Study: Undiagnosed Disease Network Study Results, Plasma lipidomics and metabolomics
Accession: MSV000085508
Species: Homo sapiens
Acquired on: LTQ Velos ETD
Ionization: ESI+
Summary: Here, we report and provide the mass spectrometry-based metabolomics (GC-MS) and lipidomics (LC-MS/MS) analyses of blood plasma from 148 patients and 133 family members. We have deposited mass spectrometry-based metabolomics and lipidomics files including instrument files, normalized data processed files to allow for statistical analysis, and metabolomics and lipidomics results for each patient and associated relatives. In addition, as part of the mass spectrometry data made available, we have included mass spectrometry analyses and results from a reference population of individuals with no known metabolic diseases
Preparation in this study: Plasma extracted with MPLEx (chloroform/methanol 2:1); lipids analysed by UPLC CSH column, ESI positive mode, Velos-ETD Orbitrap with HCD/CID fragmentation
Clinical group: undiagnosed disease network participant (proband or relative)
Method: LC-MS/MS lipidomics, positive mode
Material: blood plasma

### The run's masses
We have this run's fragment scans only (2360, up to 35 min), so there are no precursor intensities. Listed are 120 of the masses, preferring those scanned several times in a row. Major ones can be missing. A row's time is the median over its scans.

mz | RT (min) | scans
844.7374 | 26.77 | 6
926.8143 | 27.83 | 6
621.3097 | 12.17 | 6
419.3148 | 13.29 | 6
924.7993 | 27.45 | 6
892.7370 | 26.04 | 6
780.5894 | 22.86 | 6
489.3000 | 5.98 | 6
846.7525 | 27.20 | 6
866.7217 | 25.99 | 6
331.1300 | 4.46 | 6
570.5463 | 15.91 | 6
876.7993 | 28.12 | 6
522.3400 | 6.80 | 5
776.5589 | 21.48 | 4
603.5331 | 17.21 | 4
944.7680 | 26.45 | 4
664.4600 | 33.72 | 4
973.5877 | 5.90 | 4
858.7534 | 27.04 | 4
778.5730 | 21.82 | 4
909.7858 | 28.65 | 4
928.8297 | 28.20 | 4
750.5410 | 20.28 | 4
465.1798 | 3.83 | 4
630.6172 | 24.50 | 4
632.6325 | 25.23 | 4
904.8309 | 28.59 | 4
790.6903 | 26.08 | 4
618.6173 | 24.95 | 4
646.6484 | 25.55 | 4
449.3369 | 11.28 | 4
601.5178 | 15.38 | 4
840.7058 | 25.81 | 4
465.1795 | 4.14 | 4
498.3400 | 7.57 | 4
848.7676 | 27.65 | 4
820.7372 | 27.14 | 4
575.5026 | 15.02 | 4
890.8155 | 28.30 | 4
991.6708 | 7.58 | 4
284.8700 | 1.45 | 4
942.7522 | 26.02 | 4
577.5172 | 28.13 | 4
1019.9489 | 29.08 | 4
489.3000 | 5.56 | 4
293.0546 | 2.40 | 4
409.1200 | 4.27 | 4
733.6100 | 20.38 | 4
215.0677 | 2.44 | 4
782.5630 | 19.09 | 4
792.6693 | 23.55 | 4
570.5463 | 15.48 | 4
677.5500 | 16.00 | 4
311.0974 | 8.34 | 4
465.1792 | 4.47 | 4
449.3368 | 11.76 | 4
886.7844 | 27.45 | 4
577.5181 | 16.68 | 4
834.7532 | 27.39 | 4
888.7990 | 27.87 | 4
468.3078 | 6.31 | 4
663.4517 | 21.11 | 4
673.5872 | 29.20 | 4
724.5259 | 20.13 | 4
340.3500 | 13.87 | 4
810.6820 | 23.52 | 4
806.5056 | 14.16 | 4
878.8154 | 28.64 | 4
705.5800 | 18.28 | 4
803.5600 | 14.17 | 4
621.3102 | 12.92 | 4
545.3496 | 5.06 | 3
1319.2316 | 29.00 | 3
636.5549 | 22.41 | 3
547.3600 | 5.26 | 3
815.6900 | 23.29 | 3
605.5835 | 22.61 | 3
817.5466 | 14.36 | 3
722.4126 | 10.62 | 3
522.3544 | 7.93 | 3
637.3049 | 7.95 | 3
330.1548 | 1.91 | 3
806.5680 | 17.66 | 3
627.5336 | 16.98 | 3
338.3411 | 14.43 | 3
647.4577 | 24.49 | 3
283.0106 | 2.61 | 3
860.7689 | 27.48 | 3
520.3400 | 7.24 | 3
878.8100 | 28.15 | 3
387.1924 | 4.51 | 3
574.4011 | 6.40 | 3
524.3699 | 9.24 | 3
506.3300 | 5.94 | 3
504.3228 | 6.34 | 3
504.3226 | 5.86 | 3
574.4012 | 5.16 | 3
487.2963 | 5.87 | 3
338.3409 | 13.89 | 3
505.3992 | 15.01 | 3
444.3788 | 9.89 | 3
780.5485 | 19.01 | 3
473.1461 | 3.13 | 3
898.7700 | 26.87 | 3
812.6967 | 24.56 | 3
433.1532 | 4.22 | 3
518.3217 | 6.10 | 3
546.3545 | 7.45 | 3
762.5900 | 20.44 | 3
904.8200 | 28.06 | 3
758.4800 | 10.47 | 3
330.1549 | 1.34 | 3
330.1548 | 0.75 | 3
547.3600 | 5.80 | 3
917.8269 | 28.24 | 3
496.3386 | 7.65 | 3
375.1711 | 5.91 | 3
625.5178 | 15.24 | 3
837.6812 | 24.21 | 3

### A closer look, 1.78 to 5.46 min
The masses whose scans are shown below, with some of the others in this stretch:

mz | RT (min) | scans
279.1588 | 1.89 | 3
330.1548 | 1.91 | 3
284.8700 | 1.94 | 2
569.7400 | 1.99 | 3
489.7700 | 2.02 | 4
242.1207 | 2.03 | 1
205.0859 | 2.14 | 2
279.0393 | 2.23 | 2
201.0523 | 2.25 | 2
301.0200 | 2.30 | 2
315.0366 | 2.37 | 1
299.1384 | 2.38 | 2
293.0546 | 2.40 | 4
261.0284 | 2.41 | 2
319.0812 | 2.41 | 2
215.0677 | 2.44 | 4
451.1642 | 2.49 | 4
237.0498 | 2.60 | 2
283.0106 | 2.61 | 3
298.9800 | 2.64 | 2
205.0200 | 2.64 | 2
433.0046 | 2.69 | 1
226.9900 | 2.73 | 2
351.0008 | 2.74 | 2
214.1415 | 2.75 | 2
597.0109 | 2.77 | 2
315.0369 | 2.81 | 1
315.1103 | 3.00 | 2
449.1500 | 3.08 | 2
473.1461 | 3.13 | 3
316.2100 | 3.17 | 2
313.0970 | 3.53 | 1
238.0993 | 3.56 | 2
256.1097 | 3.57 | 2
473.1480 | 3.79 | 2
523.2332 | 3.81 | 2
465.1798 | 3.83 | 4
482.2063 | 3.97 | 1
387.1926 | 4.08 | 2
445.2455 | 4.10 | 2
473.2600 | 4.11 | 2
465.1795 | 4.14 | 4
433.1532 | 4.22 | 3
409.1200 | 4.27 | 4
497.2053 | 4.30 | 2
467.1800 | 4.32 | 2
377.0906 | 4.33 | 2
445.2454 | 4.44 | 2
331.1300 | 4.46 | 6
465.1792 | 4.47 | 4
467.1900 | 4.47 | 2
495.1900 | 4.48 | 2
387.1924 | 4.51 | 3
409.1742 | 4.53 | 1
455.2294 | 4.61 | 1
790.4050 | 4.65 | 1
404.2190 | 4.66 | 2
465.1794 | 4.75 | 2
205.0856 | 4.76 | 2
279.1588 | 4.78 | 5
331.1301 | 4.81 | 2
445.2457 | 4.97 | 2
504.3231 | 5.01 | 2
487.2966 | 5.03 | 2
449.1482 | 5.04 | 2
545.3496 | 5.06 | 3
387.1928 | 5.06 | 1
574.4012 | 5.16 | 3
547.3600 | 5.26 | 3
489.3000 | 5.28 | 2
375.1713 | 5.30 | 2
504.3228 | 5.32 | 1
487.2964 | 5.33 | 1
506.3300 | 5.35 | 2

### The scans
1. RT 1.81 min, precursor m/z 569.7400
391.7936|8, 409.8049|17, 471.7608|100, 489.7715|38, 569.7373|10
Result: Likely inorganic or metal-containing ion.

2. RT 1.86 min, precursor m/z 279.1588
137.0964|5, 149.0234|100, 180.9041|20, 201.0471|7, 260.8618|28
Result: Ion C16H23O4+, likely [M+H]+ of C16H22O4; structure open. Likely class: Benzene and substituted derivatives.
Peak assignments:
- 149.0234 C8H5O3+
- 137.0964 C9H13O+

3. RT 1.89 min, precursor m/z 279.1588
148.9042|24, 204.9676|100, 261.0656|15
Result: Best ion formula, uncertain: C16H23O4+. A better scan would help confirm this. Some main peaks are unassigned, so the spectrum may be mixed.

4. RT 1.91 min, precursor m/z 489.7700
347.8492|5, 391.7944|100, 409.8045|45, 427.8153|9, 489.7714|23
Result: Likely inorganic or metal-containing ion.

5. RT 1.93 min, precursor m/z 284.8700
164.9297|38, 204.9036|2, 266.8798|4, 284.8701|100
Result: Likely inorganic or metal-containing ion.

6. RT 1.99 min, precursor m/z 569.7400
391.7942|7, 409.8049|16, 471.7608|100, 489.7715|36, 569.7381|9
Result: Likely inorganic or metal-containing ion.

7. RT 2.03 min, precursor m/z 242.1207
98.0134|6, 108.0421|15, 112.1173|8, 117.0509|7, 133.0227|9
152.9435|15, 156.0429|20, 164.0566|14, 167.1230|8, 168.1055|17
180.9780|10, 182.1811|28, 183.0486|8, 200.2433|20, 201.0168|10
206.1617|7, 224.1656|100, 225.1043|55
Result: Best ion formula, uncertain: C12H20NO2S+. A better scan would help confirm this. Some main peaks are unassigned, so the spectrum may be mixed.

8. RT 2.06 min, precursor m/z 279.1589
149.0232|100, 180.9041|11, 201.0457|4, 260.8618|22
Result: Ion C16H23O4+, likely [M+H]+ of C16H22O4; structure open. Likely class: Benzene and substituted derivatives.
Peak assignments:
- 149.0232 C8H5O3+

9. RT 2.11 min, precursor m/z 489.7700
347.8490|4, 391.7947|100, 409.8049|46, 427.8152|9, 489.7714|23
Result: Likely inorganic or metal-containing ion.

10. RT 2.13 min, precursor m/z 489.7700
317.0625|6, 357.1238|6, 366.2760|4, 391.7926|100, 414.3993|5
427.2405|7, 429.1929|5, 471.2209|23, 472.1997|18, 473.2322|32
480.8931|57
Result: Likely inorganic or metal-containing ion. A better scan would help confirm this.

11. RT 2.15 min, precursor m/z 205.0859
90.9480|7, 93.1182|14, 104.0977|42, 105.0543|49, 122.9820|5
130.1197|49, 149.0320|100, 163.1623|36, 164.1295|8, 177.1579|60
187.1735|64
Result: Best ion formula, uncertain: C12H13O3+. A better scan would help confirm this. Some main peaks are unassigned, so the spectrum may be mixed.

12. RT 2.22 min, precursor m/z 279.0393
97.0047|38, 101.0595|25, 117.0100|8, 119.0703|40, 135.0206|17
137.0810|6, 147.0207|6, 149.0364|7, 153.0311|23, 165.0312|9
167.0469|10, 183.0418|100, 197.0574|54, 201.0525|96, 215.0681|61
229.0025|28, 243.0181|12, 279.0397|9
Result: Tentative formulas, best first: C6H17O8P2+ 0.27. Neutral losses: 2 H2O to 243.0181. Small ions: 137.0810 C5H13O4+, 119.0703 C5H11O3+, 101.0595 C5H9O2+.

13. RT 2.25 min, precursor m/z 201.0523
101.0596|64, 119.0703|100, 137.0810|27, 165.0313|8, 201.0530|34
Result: Tentative formulas, best first: C5H14O6P+ 0.65. The first would be C5H13O6P as [M+H]+. If C5H14O6P+: fragment formulas: 165.0313 C5H10O4P+, 119.0703 C5H11O3+, 101.0596 C5H9O2+.

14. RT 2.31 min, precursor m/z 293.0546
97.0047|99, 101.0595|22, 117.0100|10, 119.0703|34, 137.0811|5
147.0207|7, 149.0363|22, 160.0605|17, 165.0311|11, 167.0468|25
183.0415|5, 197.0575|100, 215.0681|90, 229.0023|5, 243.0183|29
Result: Likely inorganic or metal-containing ion. A better scan would help confirm this.

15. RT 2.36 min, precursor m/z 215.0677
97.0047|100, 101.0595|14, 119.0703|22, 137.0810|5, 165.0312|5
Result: Best ion formula, uncertain: C6H16O6P+. Likely class: Organic phosphonic acids and derivatives.
Peak assignments:
- 165.0312 C5H10O4P+
- 119.0703 C5H11O3+
- 101.0595 C5H9O2+
- 97.0047 CH6O3P+

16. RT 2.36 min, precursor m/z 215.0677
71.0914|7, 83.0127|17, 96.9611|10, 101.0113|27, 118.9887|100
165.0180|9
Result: Tentative formulas, best first: C6H16O6P+ 0.35. Small ions: 83.0127 C4H3O2+.

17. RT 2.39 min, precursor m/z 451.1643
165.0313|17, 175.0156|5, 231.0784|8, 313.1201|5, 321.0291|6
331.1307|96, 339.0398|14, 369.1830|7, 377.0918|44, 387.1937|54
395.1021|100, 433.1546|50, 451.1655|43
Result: Tentative formulas, best first: C19H33O8P2+ 0.35. Neutral losses: H2O to 433.1546, C4H8 to 395.1021.

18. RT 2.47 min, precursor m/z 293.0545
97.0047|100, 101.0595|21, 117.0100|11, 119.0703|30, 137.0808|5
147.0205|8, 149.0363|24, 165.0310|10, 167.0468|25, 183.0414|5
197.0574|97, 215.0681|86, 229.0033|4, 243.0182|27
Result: Likely inorganic or metal-containing ion. A better scan would help confirm this.

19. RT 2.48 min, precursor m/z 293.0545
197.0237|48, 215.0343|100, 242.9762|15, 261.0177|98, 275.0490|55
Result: Likely inorganic or metal-containing ion. A better scan would help confirm this.

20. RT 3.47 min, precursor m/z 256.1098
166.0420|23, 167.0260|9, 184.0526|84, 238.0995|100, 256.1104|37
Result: Tentative: Radafaxine (C13H18ClNO2, [M+H]+), C1(C)NC(C)(C)COC1(O)c1cccc(Cl)c1, or a close isomer. Alternative with the same formula: hydroxybupropion (CC(NC(C)(C)CO)C(=O)c1cccc(Cl)c1). Compound class: Organoheterocyclic compounds > Oxazinanes.
Peak assignments:
- 256.1104 precursor
- 238.0995 C13H17ClNO+
- 184.0526 C9H11ClNO+
- 167.0260 C9H8ClO+
- 166.0420 C9H9ClN+

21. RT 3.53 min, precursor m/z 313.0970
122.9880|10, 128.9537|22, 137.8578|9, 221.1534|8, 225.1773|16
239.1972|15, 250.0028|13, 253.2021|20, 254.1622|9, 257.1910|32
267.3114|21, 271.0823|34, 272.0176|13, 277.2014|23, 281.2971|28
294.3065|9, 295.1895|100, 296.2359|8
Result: No annotation.

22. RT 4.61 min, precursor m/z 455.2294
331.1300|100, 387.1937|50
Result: Best ion formula, uncertain: C25H27N8O+. A better scan would help confirm this.
Peak assignments:
- 387.1937 C22H23N6O+
- 331.1300 C18H15N6O+

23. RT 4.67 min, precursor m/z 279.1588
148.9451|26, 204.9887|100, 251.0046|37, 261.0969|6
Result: The ion is C16H23O4+. A better scan would help confirm this. Some main peaks are unassigned, so the spectrum may be mixed.

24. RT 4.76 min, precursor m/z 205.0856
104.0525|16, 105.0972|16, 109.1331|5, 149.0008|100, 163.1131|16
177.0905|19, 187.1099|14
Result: Best ion formula, uncertain: C12H13O3+. A better scan would help confirm this. Some main peaks are unassigned, so the spectrum may be mixed.

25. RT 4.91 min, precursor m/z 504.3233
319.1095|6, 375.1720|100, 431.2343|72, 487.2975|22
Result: Best ion formula, uncertain: C29H47NO4P+.
Peak assignments:
- 487.2975 C29H44O4P+
- 431.2343 C25H36O4P+
- 375.1720 C21H28O4P+
- 319.1095 C17H20O4P+
Possible structures for C29H43O4P [M+NH4]+ (probability):
- 47% CC(C)(C)c1cc2c(c(C(C)(C)C)c1)OP(=O)(O)Oc1c(cc(C(C)(C)C)cc1C(C)(C)C)C2
- 53% not listed

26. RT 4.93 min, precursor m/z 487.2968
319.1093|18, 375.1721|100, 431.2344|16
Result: [M+H]+ of C29H43O4P; best candidate, uncertain: CC(C)(C)c1cc2c(c(C(C)(C)C)c1)OP(=O)(O)Oc1c(cc(C(C)(C)C)cc1C(C)(C)C)C2. Likely class: Organic phosphoric acids and derivatives.
Peak assignments:
- 431.2344 C25H36O4P+
- 375.1721 C21H28O4P+
- 319.1093 C17H20O4P+
Possible structures for C29H43O4P [M+H]+ (probability):
- 54% CC(C)(C)c1cc2c(c(C(C)(C)C)c1)OP(=O)(O)Oc1c(cc(C(C)(C)C)cc1C(C)(C)C)C2
- 4% CC(C)(C)c1ccc2c(C(C)(C)C)c1Cc1c(C(C)(C)C)ccc(c1C(C)(C)C)OP(=O)(O)O2
- 4% COP1(=O)Oc2c(cc(C(C)(C)C)cc2C(C)(C)C)-c2cc(C(C)(C)C)cc(C(C)(C)C)c2O1
- 4% CC(C)(C)c1cc2c(c(C(C)(C)C)c1)Cc1c(cc(C(C)(C)C)cc1C(C)(C)C)OP(=O)(O)O2
- 34% not listed

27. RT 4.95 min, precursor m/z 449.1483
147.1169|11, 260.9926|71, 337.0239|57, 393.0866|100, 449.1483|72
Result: Tentative formulas, best first: C19H31O8P2+ 0.33; C24H27NaO5P+ 0.11. Neutral losses: C4H8 to 393.0866. Small ions: 147.1169 C11H15+.

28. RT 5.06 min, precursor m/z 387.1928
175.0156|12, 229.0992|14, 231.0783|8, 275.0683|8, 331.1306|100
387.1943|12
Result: Tentative formulas, best first: C19H32O6P+ 0.22. Neutral losses: C4H8 to 331.1306.

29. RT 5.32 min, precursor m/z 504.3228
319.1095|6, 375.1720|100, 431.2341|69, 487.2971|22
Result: Best ion formula, uncertain: C29H47NO4P+.
Peak assignments:
- 487.2971 C29H44O4P+
- 431.2341 C25H36O4P+
- 375.1720 C21H28O4P+
- 319.1095 C17H20O4P+
Possible structures for C29H43O4P [M+NH4]+ (probability):
- 47% CC(C)(C)c1cc2c(c(C(C)(C)C)c1)OP(=O)(O)Oc1c(cc(C(C)(C)C)cc1C(C)(C)C)C2
- 53% not listed

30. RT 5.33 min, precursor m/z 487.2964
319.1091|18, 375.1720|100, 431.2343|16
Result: [M+H]+ of C29H43O4P; best candidate, uncertain: CC(C)(C)c1cc2c(c(C(C)(C)C)c1)OP(=O)(O)Oc1c(cc(C(C)(C)C)cc1C(C)(C)C)C2. Likely class: Organic phosphoric acids and derivatives.
Peak assignments:
- 431.2343 C25H36O4P+
- 375.1720 C21H28O4P+
- 319.1091 C17H20O4P+
Possible structures for C29H43O4P [M+H]+ (probability):
- 54% CC(C)(C)c1cc2c(c(C(C)(C)C)c1)OP(=O)(O)Oc1c(cc(C(C)(C)C)cc1C(C)(C)C)C2
- 4% CC(C)(C)c1ccc2c(C(C)(C)C)c1Cc1c(C(C)(C)C)ccc(c1C(C)(C)C)OP(=O)(O)O2
- 4% COP1(=O)Oc2c(cc(C(C)(C)C)cc2C(C)(C)C)-c2cc(C(C)(C)C)cc(C(C)(C)C)c2O1
- 4% CC(C)(C)c1cc2c(c(C(C)(C)C)c1)Cc1c(cc(C(C)(C)C)cc1C(C)(C)C)OP(=O)(O)O2
- 34% not listed

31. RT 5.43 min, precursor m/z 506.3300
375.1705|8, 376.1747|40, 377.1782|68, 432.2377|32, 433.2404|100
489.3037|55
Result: Neutral losses: NH3 to 489.3037.

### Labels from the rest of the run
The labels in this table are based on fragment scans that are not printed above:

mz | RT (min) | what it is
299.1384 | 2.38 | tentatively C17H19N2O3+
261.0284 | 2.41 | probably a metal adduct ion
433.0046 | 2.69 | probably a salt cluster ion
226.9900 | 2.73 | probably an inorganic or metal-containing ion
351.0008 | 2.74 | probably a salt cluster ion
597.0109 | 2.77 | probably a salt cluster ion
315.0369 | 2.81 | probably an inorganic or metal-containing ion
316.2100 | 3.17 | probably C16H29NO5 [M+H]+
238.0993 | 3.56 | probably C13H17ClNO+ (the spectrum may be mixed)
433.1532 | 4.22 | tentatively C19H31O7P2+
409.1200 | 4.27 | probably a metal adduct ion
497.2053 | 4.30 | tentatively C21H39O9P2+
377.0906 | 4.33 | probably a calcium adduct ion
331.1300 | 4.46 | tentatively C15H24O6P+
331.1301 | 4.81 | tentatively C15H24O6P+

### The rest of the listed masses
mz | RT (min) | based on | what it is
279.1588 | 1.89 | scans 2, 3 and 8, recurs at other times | probably C16H22O4 [M+H]+ (perhaps background, or a peak's tail)
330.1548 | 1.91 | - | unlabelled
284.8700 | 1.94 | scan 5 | probably an inorganic or metal-containing ion
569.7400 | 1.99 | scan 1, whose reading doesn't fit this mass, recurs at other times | unlabelled (perhaps background, or a peak's tail)
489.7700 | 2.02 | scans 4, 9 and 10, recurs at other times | probably an inorganic or metal-containing ion (perhaps background, or a peak's tail)
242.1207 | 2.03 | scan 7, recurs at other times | tentatively C12H20NO2S+ (the spectrum may be mixed) (perhaps background, or a peak's tail)
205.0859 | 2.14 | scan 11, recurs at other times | tentatively C12H13O3+ (the spectrum may be mixed) (perhaps background, or a peak's tail)
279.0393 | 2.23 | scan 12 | unlabelled
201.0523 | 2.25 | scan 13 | unlabelled
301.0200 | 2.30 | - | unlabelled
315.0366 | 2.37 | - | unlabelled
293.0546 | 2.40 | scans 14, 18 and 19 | probably an inorganic or metal-containing ion
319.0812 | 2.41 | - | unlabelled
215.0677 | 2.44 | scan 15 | tentatively C6H16O6P+
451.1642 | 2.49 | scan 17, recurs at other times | unlabelled (perhaps background, or a peak's tail)
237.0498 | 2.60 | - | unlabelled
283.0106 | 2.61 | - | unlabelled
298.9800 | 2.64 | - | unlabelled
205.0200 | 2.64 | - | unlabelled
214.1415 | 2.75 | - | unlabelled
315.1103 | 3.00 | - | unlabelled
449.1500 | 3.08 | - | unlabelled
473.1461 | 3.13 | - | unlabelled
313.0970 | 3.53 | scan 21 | unlabelled
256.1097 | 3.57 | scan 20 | tentatively Radafaxine or an isomer, C13H18ClNO2 [M+H]+
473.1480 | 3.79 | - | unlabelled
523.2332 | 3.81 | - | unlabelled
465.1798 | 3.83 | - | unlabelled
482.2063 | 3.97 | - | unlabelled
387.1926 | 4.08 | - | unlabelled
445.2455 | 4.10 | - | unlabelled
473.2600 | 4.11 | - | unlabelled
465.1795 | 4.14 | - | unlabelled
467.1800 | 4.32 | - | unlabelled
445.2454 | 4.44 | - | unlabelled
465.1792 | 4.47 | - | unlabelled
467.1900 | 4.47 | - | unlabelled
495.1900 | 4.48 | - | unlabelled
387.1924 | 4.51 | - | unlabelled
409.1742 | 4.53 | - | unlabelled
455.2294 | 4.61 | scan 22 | tentatively C25H27N8O+
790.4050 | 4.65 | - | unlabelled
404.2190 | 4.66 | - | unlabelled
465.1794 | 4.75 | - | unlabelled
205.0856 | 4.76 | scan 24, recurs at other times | tentatively C12H13O3+ (the spectrum may be mixed) (perhaps background, or a peak's tail)
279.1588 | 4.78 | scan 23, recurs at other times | probably C16H23O4+ (the spectrum may be mixed) (perhaps background, or a peak's tail)
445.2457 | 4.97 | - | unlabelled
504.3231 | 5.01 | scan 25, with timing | probably [M+NH4]+ of the molecule that gives 487.2966 (C29H43O4P), usually a lab contaminant
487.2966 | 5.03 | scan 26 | tentatively CC(C)(C)c1cc2c(c(C(C)(C)C)c1)OP(=O)(O)Oc1c(cc(C(C)(C)C)cc1C(C)(C)C)C2, C29H43O4P [M+H]+, usually a lab contaminant
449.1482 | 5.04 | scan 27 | unlabelled
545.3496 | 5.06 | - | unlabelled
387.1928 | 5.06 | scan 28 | unlabelled
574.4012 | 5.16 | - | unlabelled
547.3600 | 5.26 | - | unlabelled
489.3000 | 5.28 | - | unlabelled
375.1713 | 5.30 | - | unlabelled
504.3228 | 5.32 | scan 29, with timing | probably [M+NH4]+ of the molecule that gives 487.2964 (C29H43O4P), usually a lab contaminant
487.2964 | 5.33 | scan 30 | tentatively CC(C)(C)c1cc2c(c(C(C)(C)C)c1)OP(=O)(O)Oc1c(cc(C(C)(C)C)cc1C(C)(C)C)C2, C29H43O4P [M+H]+, usually a lab contaminant
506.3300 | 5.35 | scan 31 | unlabelled

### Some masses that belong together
- At 5.03 min, 2 masses probably come from one molecule, tentatively CC(C)(C)c1cc2c(c(C(C)(C)C)c1)OP(=O)(O)Oc1c(cc(C(C)(C)C)cc1C(C)(C)C)C2 (C29H43O4P), usually a lab contaminant: 487.2966 [M+H]+ and 504.3231 [M+NH4]+.
- At 5.33 min, 2 masses probably come from one molecule, tentatively CC(C)(C)c1cc2c(c(C(C)(C)C)c1)OP(=O)(O)Oc1c(cc(C(C)(C)C)cc1C(C)(C)C)C2 (C29H43O4P), usually a lab contaminant: 487.2964 [M+H]+ and 504.3228 [M+NH4]+.